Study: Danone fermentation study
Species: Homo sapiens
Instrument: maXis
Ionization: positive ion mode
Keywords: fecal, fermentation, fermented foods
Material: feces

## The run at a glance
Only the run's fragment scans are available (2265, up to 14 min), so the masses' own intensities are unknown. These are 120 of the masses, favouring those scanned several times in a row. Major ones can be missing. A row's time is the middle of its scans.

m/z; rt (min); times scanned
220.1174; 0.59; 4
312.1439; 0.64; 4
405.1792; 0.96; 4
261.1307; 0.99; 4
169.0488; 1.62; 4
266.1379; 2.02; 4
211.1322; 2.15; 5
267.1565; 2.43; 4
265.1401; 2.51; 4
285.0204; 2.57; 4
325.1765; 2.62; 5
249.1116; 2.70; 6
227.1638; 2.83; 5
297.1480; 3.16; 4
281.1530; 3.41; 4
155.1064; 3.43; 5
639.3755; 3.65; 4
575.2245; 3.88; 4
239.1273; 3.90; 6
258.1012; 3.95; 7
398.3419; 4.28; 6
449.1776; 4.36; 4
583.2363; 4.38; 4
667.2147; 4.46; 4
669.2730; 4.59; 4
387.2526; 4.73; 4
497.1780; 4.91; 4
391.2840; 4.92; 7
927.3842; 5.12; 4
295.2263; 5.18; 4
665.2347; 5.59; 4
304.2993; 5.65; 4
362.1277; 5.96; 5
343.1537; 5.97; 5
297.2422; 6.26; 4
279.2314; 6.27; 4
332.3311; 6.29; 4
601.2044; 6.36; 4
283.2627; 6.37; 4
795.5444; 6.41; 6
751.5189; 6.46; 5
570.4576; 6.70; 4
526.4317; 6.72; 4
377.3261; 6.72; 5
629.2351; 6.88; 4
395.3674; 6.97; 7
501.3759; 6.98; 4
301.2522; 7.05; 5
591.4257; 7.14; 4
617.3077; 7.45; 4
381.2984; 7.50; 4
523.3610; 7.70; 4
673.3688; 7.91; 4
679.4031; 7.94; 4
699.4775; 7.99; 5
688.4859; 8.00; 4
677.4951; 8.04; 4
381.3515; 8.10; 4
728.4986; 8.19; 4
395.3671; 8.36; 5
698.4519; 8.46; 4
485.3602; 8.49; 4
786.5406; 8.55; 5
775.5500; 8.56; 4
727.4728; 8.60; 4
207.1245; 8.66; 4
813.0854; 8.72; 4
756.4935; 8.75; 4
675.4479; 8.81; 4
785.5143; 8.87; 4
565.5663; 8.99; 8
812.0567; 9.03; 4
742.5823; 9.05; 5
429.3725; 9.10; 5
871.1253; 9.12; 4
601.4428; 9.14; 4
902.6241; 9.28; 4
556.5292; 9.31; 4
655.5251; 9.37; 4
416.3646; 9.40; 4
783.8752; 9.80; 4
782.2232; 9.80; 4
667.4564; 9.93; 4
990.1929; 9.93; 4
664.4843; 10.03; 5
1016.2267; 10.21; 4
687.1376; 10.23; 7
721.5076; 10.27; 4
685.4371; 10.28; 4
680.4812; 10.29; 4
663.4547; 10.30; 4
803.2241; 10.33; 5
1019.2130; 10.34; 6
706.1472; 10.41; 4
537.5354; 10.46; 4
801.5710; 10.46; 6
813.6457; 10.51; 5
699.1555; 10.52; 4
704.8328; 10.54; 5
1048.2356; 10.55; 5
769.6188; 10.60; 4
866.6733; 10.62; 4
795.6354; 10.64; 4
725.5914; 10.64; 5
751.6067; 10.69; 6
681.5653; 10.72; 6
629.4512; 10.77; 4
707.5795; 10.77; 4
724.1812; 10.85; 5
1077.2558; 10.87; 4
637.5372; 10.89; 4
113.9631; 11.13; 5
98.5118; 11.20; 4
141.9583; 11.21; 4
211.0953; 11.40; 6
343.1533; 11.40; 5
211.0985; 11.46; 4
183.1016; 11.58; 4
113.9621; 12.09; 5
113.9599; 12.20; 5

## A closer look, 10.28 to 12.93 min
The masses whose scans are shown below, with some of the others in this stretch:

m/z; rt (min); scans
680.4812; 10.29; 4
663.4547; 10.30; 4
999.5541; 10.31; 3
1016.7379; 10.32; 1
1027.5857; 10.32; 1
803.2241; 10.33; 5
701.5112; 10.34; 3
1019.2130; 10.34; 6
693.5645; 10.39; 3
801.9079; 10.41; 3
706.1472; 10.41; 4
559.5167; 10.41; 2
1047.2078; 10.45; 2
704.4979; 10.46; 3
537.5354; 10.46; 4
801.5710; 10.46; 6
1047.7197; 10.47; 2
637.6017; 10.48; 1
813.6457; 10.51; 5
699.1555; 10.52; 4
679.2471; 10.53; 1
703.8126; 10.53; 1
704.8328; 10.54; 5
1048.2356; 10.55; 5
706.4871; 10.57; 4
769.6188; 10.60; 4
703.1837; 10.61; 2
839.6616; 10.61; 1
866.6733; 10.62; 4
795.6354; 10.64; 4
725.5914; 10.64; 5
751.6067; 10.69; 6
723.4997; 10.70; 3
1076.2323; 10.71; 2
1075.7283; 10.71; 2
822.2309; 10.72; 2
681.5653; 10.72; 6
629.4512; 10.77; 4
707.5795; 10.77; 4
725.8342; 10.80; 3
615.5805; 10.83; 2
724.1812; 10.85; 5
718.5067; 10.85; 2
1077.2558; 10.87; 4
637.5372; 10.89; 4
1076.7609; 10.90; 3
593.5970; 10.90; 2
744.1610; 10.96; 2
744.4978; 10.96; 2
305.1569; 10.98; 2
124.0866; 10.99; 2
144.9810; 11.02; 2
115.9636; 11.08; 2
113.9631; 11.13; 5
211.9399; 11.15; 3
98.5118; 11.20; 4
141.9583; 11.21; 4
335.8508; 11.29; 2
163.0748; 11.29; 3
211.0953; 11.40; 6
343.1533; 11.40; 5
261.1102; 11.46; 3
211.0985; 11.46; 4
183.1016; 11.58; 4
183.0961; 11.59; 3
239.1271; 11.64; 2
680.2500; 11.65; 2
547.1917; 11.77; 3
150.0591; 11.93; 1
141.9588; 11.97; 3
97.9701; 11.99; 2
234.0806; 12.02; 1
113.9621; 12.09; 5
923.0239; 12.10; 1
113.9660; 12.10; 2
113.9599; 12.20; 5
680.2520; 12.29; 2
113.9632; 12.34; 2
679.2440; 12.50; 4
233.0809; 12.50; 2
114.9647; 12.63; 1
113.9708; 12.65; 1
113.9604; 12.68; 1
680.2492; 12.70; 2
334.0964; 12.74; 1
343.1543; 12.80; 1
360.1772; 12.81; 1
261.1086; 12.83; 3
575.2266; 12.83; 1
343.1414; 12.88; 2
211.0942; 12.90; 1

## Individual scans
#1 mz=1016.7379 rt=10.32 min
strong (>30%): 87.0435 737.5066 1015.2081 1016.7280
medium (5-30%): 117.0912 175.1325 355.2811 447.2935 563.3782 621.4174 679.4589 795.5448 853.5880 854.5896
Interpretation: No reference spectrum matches. Formula: undetermined. Fragments with one fitting formula: 117.0912 C6H13O2+, 87.0435 C4H7O2+.

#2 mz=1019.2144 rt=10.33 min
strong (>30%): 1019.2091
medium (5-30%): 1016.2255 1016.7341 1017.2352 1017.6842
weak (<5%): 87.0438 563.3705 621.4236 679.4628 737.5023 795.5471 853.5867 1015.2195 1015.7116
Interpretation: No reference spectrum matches. Formula: undetermined. Fragments with one fitting formula: 87.0438 C4H7O2+.

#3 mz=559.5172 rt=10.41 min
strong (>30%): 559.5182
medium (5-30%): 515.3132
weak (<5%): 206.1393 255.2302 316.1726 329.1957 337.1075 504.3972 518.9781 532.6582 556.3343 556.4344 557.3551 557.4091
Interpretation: Composition C34H68N2NaO2+; not identified further. This ion alone may not settle the call.

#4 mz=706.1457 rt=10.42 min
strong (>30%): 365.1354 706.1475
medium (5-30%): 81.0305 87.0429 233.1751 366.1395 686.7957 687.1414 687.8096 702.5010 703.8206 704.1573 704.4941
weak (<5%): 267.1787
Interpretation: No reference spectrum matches. Formula: undetermined. Fragments with one fitting formula: 87.0429 C4H7O2+.

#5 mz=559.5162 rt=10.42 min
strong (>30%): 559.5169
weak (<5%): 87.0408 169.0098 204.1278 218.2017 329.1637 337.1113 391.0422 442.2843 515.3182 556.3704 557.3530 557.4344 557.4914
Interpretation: Composition C34H68N2NaO2+; not identified further. This ion alone may not settle the call.

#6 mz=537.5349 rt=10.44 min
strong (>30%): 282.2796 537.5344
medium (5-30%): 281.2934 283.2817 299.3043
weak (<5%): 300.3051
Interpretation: Tentatively N-[2-(hexadecanoylamino)ethyl]hexadecanamide, CCCCCCCCCCCCCCCC(=O)NCCNC(=O)CCCCCCCCCCCCCCC or a related isomer (C34H68N2O2, [M+H]+). (p = 0.65).
Annotated peaks: 281.2934 C18H37N2+ | 282.2796 C18H36NO+ | 299.3043 C18H39N2O+ | 537.5344 C34H69N2O2+ (precursor)

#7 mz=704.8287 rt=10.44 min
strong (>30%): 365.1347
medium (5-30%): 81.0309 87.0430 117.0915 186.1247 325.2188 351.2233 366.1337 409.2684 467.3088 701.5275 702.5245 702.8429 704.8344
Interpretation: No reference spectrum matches. Formula: undetermined. Fragments with one fitting formula: 117.0915 C6H13O2+, 87.0430 C4H7O2+.

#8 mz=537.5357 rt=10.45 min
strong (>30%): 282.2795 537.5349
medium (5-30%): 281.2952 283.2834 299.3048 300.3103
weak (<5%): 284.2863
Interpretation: Tentatively N-[2-(hexadecanoylamino)ethyl]hexadecanamide, CCCCCCCCCCCCCCCC(=O)NCCNC(=O)CCCCCCCCCCCCCCC or a related isomer (C34H68N2O2, [M+H]+). (p = 0.68). Likely class: Fatty Acyls.
Annotated peaks: 281.2952 C18H37N2+ | 282.2795 C18H36NO+ | 299.3048 C18H39N2O+ | 537.5349 C34H69N2O2+ (precursor)

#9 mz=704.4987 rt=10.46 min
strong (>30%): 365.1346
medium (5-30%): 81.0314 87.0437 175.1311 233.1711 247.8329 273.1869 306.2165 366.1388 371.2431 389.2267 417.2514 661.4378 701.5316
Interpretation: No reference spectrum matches. Formula: undetermined. Fragments with one fitting formula: 87.0437 C4H7O2+.

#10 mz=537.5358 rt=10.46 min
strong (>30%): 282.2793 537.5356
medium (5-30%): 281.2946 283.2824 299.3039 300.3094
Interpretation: Tentatively N-[2-(hexadecanoylamino)ethyl]hexadecanamide, CCCCCCCCCCCCCCCC(=O)NCCNC(=O)CCCCCCCCCCCCCCC or a related isomer (C34H68N2O2, [M+H]+). (p = 0.68).
Annotated peaks: 281.2946 C18H37N2+ | 282.2793 C18H36NO+ | 299.3039 C18H39N2O+ | 537.5356 C34H69N2O2+ (precursor)

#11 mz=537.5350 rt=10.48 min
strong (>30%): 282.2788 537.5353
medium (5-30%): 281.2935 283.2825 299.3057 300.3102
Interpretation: Tentatively N-[2-(hexadecanoylamino)ethyl]hexadecanamide, CCCCCCCCCCCCCCCC(=O)NCCNC(=O)CCCCCCCCCCCCCCC or a related isomer (C34H68N2O2, [M+H]+). (p = 0.68). Likely class: Fatty Acyls.
Annotated peaks: 281.2935 C18H37N2+ | 282.2788 C18H36NO+ | 299.3057 C18H39N2O+ | 537.5353 C34H69N2O2+ (precursor)

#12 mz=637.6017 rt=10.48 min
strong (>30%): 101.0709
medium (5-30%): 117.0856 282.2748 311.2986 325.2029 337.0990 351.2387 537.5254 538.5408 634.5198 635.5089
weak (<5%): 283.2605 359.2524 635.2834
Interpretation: Likely inorganic or metal-containing ion. This scan alone may not settle the call. (p = 0.70)

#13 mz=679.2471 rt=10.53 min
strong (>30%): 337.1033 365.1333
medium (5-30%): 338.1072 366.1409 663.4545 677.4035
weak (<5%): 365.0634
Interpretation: Ion formula probably C35H35N8O5S+. This scan alone may not settle the call. (p = 0.69).
Candidates for C35H34N8O5S [M+H]+, with the chance of each: 0.13 [C-]#[N+]C(=Cc1cc2c(s1)-c1ccc(N(C)CCOC(=O)NCc3ccc(COc4nc(N)nc5nc[nH]c45)cc3)cc1C2(C)C)C(=O)OC | 0.06 COC(=O)C(C#N)=Cc1cc2c(s1)-c1ccc(N(C)CCOC(=O)NCc3ccc(COc4nc(N)nc5nc[nH]c45)cc3)cc1C2(C)C | 0.81 none of these

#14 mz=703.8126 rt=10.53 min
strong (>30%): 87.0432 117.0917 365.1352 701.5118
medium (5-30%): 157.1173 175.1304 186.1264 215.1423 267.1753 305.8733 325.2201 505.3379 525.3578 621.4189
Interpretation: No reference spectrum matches. Formula: undetermined. Fragments with one fitting formula: 117.0917 C6H13O2+, 87.0432 C4H7O2+.

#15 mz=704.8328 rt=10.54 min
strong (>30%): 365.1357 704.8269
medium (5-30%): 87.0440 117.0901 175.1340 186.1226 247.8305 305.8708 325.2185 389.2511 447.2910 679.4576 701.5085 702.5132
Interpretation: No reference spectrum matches. Formula: undetermined. Fragments with one fitting formula: 87.0440 C4H7O2+.

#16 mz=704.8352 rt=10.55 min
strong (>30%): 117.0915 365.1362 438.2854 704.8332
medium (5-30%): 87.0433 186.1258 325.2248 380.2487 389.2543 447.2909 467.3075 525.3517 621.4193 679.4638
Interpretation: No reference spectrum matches. Formula: undetermined. Fragments with one fitting formula: 117.0915 C6H13O2+, 87.0433 C4H7O2+.

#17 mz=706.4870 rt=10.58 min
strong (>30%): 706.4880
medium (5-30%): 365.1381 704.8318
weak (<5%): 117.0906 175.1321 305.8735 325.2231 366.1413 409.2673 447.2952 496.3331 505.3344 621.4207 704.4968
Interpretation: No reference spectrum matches. Formula: undetermined.

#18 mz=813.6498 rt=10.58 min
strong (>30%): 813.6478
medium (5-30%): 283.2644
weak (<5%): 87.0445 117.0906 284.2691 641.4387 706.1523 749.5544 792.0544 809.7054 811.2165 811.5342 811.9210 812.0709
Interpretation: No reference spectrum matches. Formula: undetermined. Fragments with one fitting formula: 87.0445 C4H7O2+.

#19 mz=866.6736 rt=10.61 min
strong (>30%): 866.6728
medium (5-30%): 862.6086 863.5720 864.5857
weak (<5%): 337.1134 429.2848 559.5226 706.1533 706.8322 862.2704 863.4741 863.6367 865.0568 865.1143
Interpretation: Ion formula probably C48H93NNaO10+. This ion alone may not settle the call.

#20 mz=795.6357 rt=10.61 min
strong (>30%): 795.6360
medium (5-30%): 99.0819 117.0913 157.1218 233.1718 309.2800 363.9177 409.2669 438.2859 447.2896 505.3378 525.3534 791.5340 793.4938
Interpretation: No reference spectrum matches. Formula: undetermined. Fragments with one fitting formula: 117.0913 C6H13O2+.

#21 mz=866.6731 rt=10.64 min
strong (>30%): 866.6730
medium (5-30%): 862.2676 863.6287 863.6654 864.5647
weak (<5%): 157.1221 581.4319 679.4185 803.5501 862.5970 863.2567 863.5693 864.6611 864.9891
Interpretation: Ion formula probably C48H93NNaO10+. This ion alone may not settle the call.

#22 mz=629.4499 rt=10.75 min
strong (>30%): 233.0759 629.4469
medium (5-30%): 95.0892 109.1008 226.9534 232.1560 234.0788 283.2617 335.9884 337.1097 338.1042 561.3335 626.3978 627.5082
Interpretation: Ion formula probably C37H61N2O6+. This scan alone may not settle the call.

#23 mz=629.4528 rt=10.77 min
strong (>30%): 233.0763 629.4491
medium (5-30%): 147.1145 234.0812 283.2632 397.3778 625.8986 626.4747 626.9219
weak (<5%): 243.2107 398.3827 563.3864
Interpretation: Ion formula probably C37H61N2O6+. This scan alone may not settle the call. (p = 0.78).
Annotated peaks: 233.0763 C8H13N2O6+ | 243.2107 C18H27+ | 283.2632 C18H35O2+ | 397.3778 C24H49N2O2+ | 563.3864 C35H51N2O4+ | 629.4491 C37H61N2O6+ (precursor)

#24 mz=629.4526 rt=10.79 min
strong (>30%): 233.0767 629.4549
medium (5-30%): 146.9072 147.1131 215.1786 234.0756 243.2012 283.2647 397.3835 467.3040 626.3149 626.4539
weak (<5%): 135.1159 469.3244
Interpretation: Ion formula probably C37H61N2O6+. This scan alone may not settle the call. (p = 0.78).
Annotated peaks: 135.1159 C10H15+ | 147.1131 C6H15N2O2+ | 215.1786 C16H23+ | 233.0767 C8H13N2O6+ | 234.0756 C12H12NO4+ | 397.3835 C29H49+ | 469.3244 C25H45N2O6+ | 629.4549 C37H61N2O6+ (precursor)

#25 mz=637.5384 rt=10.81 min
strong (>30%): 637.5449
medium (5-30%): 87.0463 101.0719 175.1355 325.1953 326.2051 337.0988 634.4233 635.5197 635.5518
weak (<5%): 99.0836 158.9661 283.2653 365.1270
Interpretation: Likely inorganic or metal-containing ion. This scan alone may not settle the call. (p = 0.78)

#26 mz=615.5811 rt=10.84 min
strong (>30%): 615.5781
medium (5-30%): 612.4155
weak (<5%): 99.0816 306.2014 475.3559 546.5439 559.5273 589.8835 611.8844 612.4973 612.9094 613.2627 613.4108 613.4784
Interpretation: Ion formula probably C38H76N2NaO2+. This ion alone may not settle the call.

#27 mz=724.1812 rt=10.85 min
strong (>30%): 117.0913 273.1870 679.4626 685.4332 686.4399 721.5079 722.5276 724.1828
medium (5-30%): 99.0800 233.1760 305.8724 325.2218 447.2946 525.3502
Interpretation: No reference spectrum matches. Formula: undetermined. Fragments with one fitting formula: 117.0913 C6H13O2+.

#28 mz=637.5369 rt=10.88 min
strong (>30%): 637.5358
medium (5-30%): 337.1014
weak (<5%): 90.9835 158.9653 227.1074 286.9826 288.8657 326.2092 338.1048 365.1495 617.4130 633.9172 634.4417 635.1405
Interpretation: Likely inorganic or metal-containing ion. This scan alone may not settle the call. (p = 0.77)

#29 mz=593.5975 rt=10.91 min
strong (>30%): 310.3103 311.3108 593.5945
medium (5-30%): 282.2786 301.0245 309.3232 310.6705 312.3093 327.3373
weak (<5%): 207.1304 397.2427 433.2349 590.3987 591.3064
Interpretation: Tentatively CCCCCCCCCCCCCCCCCC(=O)NCCNC(=O)CCCCCCCCCCCCCCCCC or a related isomer (C38H76N2O2, [M+H]+). This scan alone may not settle the call. (p = 0.62).
Annotated peaks: 282.2786 C18H36NO+ | 310.3103 C20H40NO+ | 327.3373 C20H43N2O+ | 593.5945 C38H77N2O2+ (precursor)

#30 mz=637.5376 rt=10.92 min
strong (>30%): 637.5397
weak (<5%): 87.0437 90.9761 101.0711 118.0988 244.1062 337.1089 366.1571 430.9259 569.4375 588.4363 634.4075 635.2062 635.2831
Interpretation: Likely inorganic or metal-containing ion. This scan alone may not settle the call. (p = 0.78)

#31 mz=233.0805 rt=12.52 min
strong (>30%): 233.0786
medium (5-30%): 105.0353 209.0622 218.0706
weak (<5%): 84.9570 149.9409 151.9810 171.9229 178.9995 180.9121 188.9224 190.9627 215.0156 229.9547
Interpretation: Ion formula probably C13H13O4+. This scan alone may not settle the call.

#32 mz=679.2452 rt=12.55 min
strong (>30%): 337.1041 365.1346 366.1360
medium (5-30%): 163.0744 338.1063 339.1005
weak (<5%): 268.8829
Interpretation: Ion formula probably C35H35N8O5S+. This scan alone may not settle the call. (p = 0.72).
Annotated peaks: 163.0744 C10H11O2+
Candidates for C35H34N8O5S [M+H]+, with the chance of each: 0.21 [C-]#[N+]C(=Cc1cc2c(s1)-c1ccc(N(C)CCOC(=O)NCc3ccc(COc4nc(N)nc5nc[nH]c45)cc3)cc1C2(C)C)C(=O)OC | 0.10 COC(=O)C(C#N)=Cc1cc2c(s1)-c1ccc(N(C)CCOC(=O)NCc3ccc(COc4nc(N)nc5nc[nH]c45)cc3)cc1C2(C)C | 0.69 none of these

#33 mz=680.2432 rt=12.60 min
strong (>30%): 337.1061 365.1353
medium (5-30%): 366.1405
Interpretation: Ion formula probably C35H35N8O5S+. What was isolated is the M+1 isotope of that ion. (p = 0.56)

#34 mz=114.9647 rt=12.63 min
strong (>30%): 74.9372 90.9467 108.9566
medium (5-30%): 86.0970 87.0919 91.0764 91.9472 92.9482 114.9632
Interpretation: Likely inorganic or metal-containing ion. (p = 0.80)

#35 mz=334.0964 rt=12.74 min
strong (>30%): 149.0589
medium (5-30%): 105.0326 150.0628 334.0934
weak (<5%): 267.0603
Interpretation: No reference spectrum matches. Formula: undetermined.

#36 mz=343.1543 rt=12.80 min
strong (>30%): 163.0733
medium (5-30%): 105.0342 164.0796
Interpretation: Composition C20H23O5+; not identified further. This scan alone may not settle the call. Some main peaks are unassigned, so the spectrum may be mixed.

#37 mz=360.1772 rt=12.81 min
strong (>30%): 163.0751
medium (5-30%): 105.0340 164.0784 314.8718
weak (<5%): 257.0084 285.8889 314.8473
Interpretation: [M+NH4]+ of C20H22O5; probably Di(propylene glycol) dibenzoate, CC(COCC(C)OC(=O)c1ccccc1)OC(=O)c1ccccc1 or a near isomer. (p = 0.72). Likely class: Benzene and substituted derivatives. This scan alone may not settle the call.
Annotated peaks: 105.0340 C7H5O+ | 163.0751 C10H11O2+
Candidates for C20H22O5 [M+NH4]+, with the chance of each: 0.42 Di(propylene glycol) dibenzoate, CC(COCC(C)OC(=O)c1ccccc1)OC(=O)c1ccccc1 | 0.17 2-(2-benzoyloxypropoxy)propyl benzoate, CC(COC(=O)c1ccccc1)OCC(C)OC(=O)c1ccccc1 | 0.09 2-(1-benzoyloxypropan-2-yloxy)propyl benzoate, CC(COC(=O)c1ccccc1)OC(C)COC(=O)c1ccccc1 | 0.07 3-(3-benzoyloxypropoxy)propyl benzoate, O=C(OCCCOCCCOC(=O)c1ccccc1)c1ccccc1 | 0.25 none of these

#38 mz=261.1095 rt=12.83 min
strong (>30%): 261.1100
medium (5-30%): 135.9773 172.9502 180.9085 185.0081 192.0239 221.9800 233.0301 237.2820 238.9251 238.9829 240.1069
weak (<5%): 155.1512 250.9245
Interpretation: Composition C13H18NaO4+; not identified further. This ion alone may not settle the call.

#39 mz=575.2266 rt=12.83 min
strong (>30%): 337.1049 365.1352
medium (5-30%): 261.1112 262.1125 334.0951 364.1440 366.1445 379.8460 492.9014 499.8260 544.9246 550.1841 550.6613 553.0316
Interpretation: Ion formula probably C31H36NaO9+. This scan alone may not settle the call. (p = 0.73).
Annotated peaks: 261.1112 C15H17O4+ | 364.1440 C24H21NaO2+•

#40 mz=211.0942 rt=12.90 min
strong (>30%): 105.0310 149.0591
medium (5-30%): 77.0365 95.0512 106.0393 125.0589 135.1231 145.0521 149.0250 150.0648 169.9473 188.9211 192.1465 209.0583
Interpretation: Ion formula probably C9H16NaO4+. This spectrum alone may not be enough to confirm it.

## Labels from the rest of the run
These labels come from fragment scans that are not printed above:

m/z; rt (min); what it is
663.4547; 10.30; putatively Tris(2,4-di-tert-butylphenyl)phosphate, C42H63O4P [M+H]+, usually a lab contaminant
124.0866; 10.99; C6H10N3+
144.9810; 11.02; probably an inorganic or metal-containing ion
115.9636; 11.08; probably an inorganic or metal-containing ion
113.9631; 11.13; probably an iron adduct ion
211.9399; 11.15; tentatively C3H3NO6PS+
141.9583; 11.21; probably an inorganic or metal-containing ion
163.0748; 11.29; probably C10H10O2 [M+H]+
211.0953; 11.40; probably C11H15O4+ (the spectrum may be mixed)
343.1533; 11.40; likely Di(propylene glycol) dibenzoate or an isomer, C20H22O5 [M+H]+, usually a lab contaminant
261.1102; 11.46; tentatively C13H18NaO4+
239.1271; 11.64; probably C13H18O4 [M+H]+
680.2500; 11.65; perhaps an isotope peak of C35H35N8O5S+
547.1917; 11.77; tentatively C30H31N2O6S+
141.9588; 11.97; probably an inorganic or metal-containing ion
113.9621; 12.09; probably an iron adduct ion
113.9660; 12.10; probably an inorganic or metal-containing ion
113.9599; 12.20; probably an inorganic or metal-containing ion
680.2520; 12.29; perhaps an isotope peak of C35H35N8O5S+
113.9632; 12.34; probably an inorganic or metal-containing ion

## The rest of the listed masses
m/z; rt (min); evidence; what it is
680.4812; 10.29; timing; probably [M+NH4]+ of the molecule that gives 663.4547 (putatively Tris(2,4-di-tert-butylphenyl)phosphate), usually a lab contaminant
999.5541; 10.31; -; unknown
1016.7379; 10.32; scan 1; unknown
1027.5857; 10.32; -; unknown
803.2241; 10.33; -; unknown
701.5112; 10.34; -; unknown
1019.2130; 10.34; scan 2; unknown
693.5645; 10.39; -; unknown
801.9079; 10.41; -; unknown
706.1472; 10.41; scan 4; unknown
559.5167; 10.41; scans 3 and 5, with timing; probably [M+Na]+ of the molecule that gives 537.5354 (tentatively N-[2-(hexadecanoylamino)ethyl]hexadecanamide or an isomer), usually a lab contaminant
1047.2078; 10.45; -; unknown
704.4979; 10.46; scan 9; unknown
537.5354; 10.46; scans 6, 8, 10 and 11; tentatively N-[2-(hexadecanoylamino)ethyl]hexadecanamide or an isomer, C34H68N2O2 [M+H]+, usually a lab contaminant
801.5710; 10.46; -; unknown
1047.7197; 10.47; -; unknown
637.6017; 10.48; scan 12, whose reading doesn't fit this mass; unknown
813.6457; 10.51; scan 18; unknown
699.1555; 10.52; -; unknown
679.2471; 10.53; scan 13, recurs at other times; tentatively C35H35N8O5S+ (perhaps background, or a peak's tail)
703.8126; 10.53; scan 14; unknown
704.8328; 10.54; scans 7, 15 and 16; unknown
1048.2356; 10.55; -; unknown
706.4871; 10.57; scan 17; unknown
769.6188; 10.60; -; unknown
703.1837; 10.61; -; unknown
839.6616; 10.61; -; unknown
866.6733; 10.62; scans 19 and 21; tentatively C48H93NNaO10+
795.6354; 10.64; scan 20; unknown
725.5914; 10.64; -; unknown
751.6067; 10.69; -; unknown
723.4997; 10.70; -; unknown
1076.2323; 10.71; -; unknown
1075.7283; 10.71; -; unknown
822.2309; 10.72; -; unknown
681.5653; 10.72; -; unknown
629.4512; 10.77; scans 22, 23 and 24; tentatively C37H61N2O6+
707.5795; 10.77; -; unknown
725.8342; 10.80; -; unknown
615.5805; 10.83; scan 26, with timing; probably [M+Na]+ of the molecule that gives 593.5970 (C38H76N2O2), usually a lab contaminant
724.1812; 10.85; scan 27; unknown
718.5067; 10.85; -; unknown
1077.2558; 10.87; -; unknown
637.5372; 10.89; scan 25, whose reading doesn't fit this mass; unknown
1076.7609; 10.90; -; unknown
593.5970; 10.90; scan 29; tentatively CCCCCCCCCCCCCCCCCC(=O)NCCNC(=O)CCCCCCCCCCCCCCCCC or an isomer, C38H76N2O2 [M+H]+, usually a lab contaminant
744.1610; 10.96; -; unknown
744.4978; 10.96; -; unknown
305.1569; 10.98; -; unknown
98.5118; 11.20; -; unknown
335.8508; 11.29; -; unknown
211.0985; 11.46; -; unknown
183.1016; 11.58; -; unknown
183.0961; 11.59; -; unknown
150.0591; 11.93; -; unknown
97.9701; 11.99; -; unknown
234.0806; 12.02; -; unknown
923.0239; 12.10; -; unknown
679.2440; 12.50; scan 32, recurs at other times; tentatively C35H35N8O5S+ (perhaps background, or a peak's tail)
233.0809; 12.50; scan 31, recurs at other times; tentatively C13H13O4+ (perhaps background, or a peak's tail)
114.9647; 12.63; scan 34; probably an inorganic or metal-containing ion
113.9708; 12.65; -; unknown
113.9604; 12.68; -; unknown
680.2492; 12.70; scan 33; perhaps an isotope peak of C35H35N8O5S+
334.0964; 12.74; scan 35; unknown
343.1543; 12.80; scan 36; probably C20H23O5+ (the spectrum may be mixed)
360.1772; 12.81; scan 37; likely Di(propylene glycol) dibenzoate or an isomer, C20H22O5 [M+NH4]+, usually a lab contaminant
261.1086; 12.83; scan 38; probably C13H18NaO4+
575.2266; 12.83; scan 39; tentatively C31H36NaO9+
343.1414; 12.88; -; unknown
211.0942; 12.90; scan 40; tentatively C9H16NaO4+

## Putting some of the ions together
- At 10.30 min, 2 masses probably come from one molecule, putatively Tris(2,4-di-tert-butylphenyl)phosphate (C42H63O4P), usually a lab contaminant: 663.4547 [M+H]+ and 680.4812 [M+NH4]+.
- At 10.46 min, 2 masses probably come from one molecule, tentatively N-[2-(hexadecanoylamino)ethyl]hexadecanamide or an isomer (C34H68N2O2), usually a lab contaminant: 537.5354 [M+H]+ and 559.5167 [M+Na]+.
- At 10.90 min, 2 masses probably come from one molecule, tentatively CCCCCCCCCCCCCCCCCC(=O)NCCNC(=O)CCCCCCCCCCCCCCCCC or an isomer (C38H76N2O2), usually a lab contaminant: 593.5970 [M+H]+ and 615.5805 [M+Na]+.